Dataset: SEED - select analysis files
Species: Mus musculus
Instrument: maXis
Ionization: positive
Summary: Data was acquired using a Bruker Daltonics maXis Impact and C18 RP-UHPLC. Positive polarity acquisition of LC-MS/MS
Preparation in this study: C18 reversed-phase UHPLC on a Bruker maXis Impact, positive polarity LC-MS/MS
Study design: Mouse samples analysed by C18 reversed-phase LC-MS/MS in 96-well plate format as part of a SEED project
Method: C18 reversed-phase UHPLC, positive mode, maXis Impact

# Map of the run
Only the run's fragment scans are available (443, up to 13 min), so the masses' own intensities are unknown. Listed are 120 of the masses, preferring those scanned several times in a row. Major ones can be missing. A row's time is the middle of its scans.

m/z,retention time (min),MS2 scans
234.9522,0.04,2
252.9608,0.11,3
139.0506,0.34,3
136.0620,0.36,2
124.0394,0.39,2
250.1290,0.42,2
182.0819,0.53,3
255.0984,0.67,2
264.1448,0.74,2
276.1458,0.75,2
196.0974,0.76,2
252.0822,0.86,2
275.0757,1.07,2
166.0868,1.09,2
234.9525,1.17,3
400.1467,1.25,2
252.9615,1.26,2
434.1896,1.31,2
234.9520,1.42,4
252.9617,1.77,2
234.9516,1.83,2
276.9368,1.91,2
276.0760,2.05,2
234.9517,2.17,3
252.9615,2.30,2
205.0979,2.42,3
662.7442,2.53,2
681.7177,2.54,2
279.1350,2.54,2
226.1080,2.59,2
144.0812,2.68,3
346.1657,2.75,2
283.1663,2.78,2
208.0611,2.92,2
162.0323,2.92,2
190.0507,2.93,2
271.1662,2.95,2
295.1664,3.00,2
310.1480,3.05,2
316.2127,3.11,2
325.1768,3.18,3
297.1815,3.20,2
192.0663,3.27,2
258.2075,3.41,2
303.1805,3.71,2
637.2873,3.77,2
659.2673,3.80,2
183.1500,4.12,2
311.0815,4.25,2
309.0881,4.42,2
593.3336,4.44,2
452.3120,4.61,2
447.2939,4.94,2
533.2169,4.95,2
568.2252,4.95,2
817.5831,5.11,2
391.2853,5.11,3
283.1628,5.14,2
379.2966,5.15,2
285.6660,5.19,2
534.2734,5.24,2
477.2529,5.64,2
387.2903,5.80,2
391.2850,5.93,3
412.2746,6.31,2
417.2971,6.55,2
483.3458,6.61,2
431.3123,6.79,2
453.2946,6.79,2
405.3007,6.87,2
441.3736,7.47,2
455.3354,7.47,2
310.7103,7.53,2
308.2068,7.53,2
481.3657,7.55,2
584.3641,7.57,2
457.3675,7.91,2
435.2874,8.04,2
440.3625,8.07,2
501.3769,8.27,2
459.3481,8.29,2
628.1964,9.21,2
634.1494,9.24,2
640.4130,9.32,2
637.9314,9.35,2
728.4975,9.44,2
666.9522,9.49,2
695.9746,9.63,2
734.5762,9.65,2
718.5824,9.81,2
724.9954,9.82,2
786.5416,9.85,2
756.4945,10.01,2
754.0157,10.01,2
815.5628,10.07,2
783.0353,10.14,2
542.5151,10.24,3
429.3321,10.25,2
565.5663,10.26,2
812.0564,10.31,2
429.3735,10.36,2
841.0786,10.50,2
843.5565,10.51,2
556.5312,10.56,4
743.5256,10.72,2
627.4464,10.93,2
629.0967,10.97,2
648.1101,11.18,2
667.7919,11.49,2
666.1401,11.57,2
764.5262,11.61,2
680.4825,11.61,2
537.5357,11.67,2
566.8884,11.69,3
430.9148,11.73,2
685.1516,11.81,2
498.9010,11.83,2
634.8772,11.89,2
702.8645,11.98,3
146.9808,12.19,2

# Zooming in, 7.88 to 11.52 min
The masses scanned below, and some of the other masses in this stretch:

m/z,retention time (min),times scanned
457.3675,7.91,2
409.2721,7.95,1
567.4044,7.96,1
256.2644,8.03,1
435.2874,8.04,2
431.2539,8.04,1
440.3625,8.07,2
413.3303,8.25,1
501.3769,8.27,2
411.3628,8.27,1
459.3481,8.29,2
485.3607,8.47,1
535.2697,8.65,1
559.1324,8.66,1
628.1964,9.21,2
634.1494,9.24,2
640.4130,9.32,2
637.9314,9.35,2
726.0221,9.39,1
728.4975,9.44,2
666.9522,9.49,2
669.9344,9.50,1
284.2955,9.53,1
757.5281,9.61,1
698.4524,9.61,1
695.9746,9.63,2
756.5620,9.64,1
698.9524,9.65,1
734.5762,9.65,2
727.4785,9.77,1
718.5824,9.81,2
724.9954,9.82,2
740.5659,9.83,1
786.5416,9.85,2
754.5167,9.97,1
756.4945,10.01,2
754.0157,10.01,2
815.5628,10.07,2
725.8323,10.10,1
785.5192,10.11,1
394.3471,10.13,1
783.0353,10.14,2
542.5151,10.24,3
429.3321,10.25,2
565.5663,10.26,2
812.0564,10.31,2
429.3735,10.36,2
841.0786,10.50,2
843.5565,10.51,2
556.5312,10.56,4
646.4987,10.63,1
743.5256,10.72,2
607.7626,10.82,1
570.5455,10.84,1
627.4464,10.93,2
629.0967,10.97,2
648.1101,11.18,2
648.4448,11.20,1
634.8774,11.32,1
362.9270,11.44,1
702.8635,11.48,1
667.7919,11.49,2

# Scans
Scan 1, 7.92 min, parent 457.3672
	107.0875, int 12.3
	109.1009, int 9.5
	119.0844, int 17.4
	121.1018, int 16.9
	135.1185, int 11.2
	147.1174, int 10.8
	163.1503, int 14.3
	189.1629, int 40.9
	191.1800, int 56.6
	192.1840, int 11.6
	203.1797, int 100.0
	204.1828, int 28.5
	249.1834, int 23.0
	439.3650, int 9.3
Tentative composition C30H49O3+. Another ion of the same compound would help confirm this. Confidence 0.56.

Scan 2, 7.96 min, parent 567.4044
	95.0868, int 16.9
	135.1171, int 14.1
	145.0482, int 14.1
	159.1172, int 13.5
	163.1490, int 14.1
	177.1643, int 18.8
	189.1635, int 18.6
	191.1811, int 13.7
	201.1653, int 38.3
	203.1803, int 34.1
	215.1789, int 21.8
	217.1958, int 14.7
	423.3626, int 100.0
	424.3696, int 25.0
Fragment formulas: 423.3626 C30H47O+, 203.1803 C15H23+, 177.1643 C13H21+. Tentative composition C36H55O5+. Confidence 0.88.
Possible structures for C36H56O6 [M+H-H2O]+ (probability):
  CC1=C(O)C(=O)CC(OC2CC(C)(C)CC3C4=CCC5C6(C)CCC(O)C(C)(CO)C6CCC5(C)C4(C)CCC23C)O1: 0.14
  something else: 0.86

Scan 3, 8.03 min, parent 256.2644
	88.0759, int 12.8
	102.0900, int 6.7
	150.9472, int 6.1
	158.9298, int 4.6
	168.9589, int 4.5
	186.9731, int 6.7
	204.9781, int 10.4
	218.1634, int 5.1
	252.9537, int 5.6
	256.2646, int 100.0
Ion C16H34NO+, likely [M+H]+ of C16H33NO; structure open.

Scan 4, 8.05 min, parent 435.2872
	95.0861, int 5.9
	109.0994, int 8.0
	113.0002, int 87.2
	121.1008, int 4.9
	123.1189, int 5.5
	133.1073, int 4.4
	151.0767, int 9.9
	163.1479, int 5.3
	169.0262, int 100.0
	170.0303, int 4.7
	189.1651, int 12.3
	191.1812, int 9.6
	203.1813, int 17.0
Ion C22H44O6P+, likely [M+H]+ of C22H43O6P; structure open. A better scan would help confirm this. Confidence 0.91.
Possible structures for C22H43O6P [M+H]+ (probability):
  CCCCCCCCC=CCCCCCCC=COCC(O)COP(=O)(O)OC (in silico): 0.13
  something else: 0.87

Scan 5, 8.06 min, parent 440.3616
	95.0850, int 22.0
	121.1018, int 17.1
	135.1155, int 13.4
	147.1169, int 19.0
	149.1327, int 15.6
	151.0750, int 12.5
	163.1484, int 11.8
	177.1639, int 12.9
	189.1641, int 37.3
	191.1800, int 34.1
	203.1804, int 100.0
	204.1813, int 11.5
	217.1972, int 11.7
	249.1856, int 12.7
Tentative composition C30H47O2+. The selected precursor is its M+1 isotope peak. Confidence 0.56.

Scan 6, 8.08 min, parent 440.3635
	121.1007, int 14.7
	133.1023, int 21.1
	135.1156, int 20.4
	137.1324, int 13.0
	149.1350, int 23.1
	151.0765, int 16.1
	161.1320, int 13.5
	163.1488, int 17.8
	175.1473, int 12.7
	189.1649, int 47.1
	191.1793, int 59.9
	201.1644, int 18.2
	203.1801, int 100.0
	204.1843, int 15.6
Fragments with one fitting formula: 163.1488 C12H19+, 151.0765 C9H11O2+, 137.1324 C10H17+.

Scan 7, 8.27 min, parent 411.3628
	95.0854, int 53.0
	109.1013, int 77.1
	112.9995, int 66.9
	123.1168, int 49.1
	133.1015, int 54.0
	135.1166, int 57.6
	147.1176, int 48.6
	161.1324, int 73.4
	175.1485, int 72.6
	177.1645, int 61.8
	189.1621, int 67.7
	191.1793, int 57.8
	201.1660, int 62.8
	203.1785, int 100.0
Assigned ions: 161.1324 C12H17+, 109.1013 C8H13+. Ion C29H47O+, likely [M+H]+ of C29H46O; structure open. Confidence 0.82.
Possible structures for C29H46O [M+H]+ (probability):
  CC1(C)CCC2CCC3(C)C(=CCC4C5(C)CCC(=O)C(C)(C)C5CCC43C)C2C1: 0.29
  CC1CCC2(C)CCC3(C)C(=CCC4C5(C)CCC(=O)C(C)C5CCC43C)C2C1C: 0.03
  something else: 0.68

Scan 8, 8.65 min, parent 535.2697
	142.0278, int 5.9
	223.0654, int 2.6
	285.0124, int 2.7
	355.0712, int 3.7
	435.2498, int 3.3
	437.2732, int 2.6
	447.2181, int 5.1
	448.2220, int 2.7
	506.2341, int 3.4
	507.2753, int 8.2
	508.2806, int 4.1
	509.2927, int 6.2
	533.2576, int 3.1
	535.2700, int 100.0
Likely siloxane background ion. A better scan would help confirm this. Confidence 0.93.

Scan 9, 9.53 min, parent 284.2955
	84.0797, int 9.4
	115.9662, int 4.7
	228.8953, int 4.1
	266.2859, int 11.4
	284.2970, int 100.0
The ion is C18H38NO+. A better scan would help confirm this.

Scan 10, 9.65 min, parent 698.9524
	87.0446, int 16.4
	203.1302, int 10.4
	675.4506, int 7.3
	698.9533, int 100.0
Likely siloxane background ion. A better scan would help confirm this. Confidence 0.92.

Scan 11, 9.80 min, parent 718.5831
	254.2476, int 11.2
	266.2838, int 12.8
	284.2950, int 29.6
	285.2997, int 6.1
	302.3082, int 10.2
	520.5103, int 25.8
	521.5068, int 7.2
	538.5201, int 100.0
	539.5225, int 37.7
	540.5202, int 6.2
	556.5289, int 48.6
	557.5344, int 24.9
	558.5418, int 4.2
Assigned product ions: 556.5289 C34H70NO4+, 538.5201 C34H68NO3+, 284.2950 C18H38NO+. Likely the lipid HexCer 34:0;O3 (C40H79NO9, [M+H]+). Confidence 0.75.

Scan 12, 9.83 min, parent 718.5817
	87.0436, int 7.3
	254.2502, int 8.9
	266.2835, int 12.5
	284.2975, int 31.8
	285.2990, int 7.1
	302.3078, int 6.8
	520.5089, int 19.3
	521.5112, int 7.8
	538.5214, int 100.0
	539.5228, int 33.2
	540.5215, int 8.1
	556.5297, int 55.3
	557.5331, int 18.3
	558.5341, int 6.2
Assigned product ions: 556.5297 C34H70NO4+, 538.5214 C34H68NO3+, 520.5089 C34H66NO2+, 87.0436 C4H7O2+. Likely the lipid HexCer 34:0;O3 (C40H79NO9, [M+H]+). Confidence 0.76.

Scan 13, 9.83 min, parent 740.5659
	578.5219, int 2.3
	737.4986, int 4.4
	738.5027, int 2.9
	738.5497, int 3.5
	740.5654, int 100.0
Elutes with scan 11, and together they fit one molecule, C40H79NO9, as [M+H]+ there and [M+Na]+ here. So this ion is probably C40H79NNaO9+.

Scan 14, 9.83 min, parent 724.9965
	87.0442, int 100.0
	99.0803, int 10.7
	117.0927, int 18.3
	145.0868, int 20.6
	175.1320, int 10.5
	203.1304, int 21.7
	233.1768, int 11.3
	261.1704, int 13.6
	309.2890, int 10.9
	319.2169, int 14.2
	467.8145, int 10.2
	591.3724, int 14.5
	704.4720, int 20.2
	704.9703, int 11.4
Fragments with one fitting formula: 145.0868 C7H13O3+, 87.0442 C4H7O2+.

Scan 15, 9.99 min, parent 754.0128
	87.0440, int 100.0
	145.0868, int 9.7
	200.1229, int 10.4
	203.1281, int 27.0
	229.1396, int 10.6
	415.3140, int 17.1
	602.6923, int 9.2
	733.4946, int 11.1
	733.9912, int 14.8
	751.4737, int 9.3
Fragments with one fitting formula: 145.0868 C7H13O3+, 87.0440 C4H7O2+.

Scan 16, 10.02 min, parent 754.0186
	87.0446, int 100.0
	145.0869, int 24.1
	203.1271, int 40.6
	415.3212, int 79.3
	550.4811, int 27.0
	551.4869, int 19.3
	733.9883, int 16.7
Fragments with one fitting formula: 145.0869 C7H13O3+, 87.0446 C4H7O2+.

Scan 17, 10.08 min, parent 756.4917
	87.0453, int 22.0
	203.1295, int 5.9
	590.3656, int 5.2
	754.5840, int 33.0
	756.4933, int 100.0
Tentative composition C40H70NO12+.

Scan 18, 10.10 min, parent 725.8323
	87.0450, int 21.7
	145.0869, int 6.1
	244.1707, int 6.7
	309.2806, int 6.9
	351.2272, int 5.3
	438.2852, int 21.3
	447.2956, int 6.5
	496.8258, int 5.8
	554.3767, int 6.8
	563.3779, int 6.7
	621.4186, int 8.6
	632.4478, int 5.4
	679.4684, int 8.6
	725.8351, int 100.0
Fragments with one fitting formula: 145.0869 C7H13O3+, 87.0450 C4H7O2+.

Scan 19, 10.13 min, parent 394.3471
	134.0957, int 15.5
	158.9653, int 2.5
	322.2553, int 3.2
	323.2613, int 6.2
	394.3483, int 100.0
The ion is C28H44N+. A better scan would help confirm this.

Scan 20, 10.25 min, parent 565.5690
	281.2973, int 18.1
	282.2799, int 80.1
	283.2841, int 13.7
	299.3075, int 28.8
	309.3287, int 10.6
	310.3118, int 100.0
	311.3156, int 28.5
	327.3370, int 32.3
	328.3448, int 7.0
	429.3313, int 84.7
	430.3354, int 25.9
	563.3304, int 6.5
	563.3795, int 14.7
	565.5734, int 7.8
Peaks explained: 310.3118 C20H40NO+, 282.2799 C18H36NO+. Tentative composition C36H73N2O2+. Confidence 0.76.
Possible structures for C36H72N2O2 [M+H]+ (probability):
  N-[2-(hexadecanoylamino)ethyl]octadecanamide, CCCCCCCCCCCCCCCCCC(=O)NCCNC(=O)CCCCCCCCCCCCCCC: 0.28
  N-[4-(hexadecanoylamino)butyl]hexadecanamide, CCCCCCCCCCCCCCCC(=O)NCCCCNC(=O)CCCCCCCCCCCCCCC: 0.14
  something else: 0.58

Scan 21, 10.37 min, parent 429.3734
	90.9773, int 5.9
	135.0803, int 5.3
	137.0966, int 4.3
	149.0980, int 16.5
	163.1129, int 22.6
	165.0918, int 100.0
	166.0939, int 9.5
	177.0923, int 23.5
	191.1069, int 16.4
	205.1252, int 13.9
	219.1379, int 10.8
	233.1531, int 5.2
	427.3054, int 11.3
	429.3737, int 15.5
Assigned product ions: 191.1069 C12H15O2+, 177.0923 C11H13O2+, 165.0918 C10H13O2+, 163.1129 C11H15O+. Ion C29H49O2+, likely [M+H]+ of C29H48O2; structure open. Confidence 0.72.

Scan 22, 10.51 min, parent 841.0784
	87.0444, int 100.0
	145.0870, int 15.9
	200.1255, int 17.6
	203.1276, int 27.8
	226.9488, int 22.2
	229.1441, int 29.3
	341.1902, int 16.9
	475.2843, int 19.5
Fragments with one fitting formula: 145.0870 C7H13O3+, 87.0444 C4H7O2+.

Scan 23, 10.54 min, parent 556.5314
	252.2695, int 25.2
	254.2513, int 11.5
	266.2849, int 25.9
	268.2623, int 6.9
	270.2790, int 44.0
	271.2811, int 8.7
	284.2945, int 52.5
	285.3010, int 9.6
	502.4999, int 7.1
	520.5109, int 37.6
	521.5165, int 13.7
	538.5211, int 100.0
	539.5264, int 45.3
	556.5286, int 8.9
Fragments: 538.5211 C34H68NO3+, 284.2945 C18H38NO+. A weak lead: Cer 34:0;O3, C34H69NO4, [M+H]+. Confidence 0.60.

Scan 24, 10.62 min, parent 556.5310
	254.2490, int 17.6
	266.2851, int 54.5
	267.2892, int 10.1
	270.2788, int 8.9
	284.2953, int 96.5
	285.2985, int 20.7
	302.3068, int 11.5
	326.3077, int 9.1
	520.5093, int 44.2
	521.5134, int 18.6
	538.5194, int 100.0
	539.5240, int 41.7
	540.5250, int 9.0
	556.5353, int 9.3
Peaks explained: 538.5194 C34H68NO3+, 520.5093 C34H66NO2+, 284.2953 C18H38NO+, 266.2851 C18H36N+. A weak lead: Cer 34:0;O3, C34H69NO4, [M+H]+. Confidence 0.62.

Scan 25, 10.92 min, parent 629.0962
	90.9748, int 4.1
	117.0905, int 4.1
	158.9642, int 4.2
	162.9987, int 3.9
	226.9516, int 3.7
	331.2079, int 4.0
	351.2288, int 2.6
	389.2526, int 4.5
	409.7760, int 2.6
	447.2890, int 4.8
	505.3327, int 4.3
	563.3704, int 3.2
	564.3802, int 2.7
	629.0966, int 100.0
Likely inorganic or metal-containing ion. A better scan would help confirm this. Confidence 0.78.

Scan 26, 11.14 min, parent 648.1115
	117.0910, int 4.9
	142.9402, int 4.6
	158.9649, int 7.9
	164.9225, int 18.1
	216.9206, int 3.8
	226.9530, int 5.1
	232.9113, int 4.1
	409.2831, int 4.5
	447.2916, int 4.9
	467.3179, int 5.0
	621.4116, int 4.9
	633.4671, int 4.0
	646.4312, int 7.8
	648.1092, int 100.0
Likely inorganic or metal-containing ion. A better scan would help confirm this. Confidence 0.77.

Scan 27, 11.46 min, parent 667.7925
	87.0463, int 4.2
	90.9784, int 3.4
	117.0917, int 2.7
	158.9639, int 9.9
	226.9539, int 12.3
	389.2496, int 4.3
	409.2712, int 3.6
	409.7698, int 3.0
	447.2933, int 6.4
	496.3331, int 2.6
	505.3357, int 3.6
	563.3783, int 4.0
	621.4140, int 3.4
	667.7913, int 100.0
Likely inorganic or metal-containing ion. A better scan would help confirm this. Confidence 0.78.

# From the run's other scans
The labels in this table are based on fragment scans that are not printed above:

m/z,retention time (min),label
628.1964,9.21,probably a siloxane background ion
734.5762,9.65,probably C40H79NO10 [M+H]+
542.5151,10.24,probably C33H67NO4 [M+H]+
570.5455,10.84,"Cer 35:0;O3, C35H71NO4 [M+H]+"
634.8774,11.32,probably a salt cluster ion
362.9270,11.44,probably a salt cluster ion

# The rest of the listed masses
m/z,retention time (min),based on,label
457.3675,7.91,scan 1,tentatively C30H49O3+
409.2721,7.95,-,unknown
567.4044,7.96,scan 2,tentatively C36H55O5+
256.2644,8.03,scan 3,probably C16H33NO [M+H]+
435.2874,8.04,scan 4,probably C22H43O6P [M+H]+
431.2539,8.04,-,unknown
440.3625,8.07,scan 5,perhaps an isotope peak of C30H47O2+
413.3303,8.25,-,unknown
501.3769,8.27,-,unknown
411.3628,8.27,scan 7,probably C29H46O [M+H]+
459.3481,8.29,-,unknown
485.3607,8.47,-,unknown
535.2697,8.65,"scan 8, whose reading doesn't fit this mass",unknown
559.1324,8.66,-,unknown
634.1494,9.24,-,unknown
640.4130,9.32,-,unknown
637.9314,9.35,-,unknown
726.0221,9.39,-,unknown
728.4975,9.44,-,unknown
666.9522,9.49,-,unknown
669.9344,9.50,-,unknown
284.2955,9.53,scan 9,probably C18H38NO+
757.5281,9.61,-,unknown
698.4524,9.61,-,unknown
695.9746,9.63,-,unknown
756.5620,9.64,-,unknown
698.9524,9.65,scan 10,probably a siloxane background ion
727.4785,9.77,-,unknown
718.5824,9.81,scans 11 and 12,"likely HexCer 34:0;O3, C40H79NO9 [M+H]+"
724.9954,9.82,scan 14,unknown
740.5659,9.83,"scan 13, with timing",probably [M+Na]+ of the molecule that gives 718.5824 (likely HexCer 34:0;O3)
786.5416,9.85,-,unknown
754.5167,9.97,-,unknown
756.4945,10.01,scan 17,tentatively C40H70NO12+
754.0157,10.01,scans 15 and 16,unknown
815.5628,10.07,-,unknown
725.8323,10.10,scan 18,unknown
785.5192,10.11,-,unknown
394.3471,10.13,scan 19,probably C28H44N+
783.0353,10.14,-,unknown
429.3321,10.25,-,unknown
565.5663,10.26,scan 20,tentatively C36H73N2O2+
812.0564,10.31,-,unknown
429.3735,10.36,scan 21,probably C29H48O2 [M+H]+
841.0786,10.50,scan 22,unknown
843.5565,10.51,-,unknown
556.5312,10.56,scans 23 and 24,"tentatively Cer 34:0;O3, C34H69NO4 [M+H]+"
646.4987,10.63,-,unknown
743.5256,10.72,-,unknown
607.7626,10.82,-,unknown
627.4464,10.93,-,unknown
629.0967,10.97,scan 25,probably an inorganic or metal-containing ion
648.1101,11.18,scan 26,probably an inorganic or metal-containing ion
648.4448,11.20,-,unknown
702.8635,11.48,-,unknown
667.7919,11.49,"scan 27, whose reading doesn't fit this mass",unknown

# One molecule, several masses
- At 9.81 min, 2 masses probably come from one molecule, likely HexCer 34:0;O3 (C40H79NO9): 718.5824 [M+H]+ and 740.5659 [M+Na]+.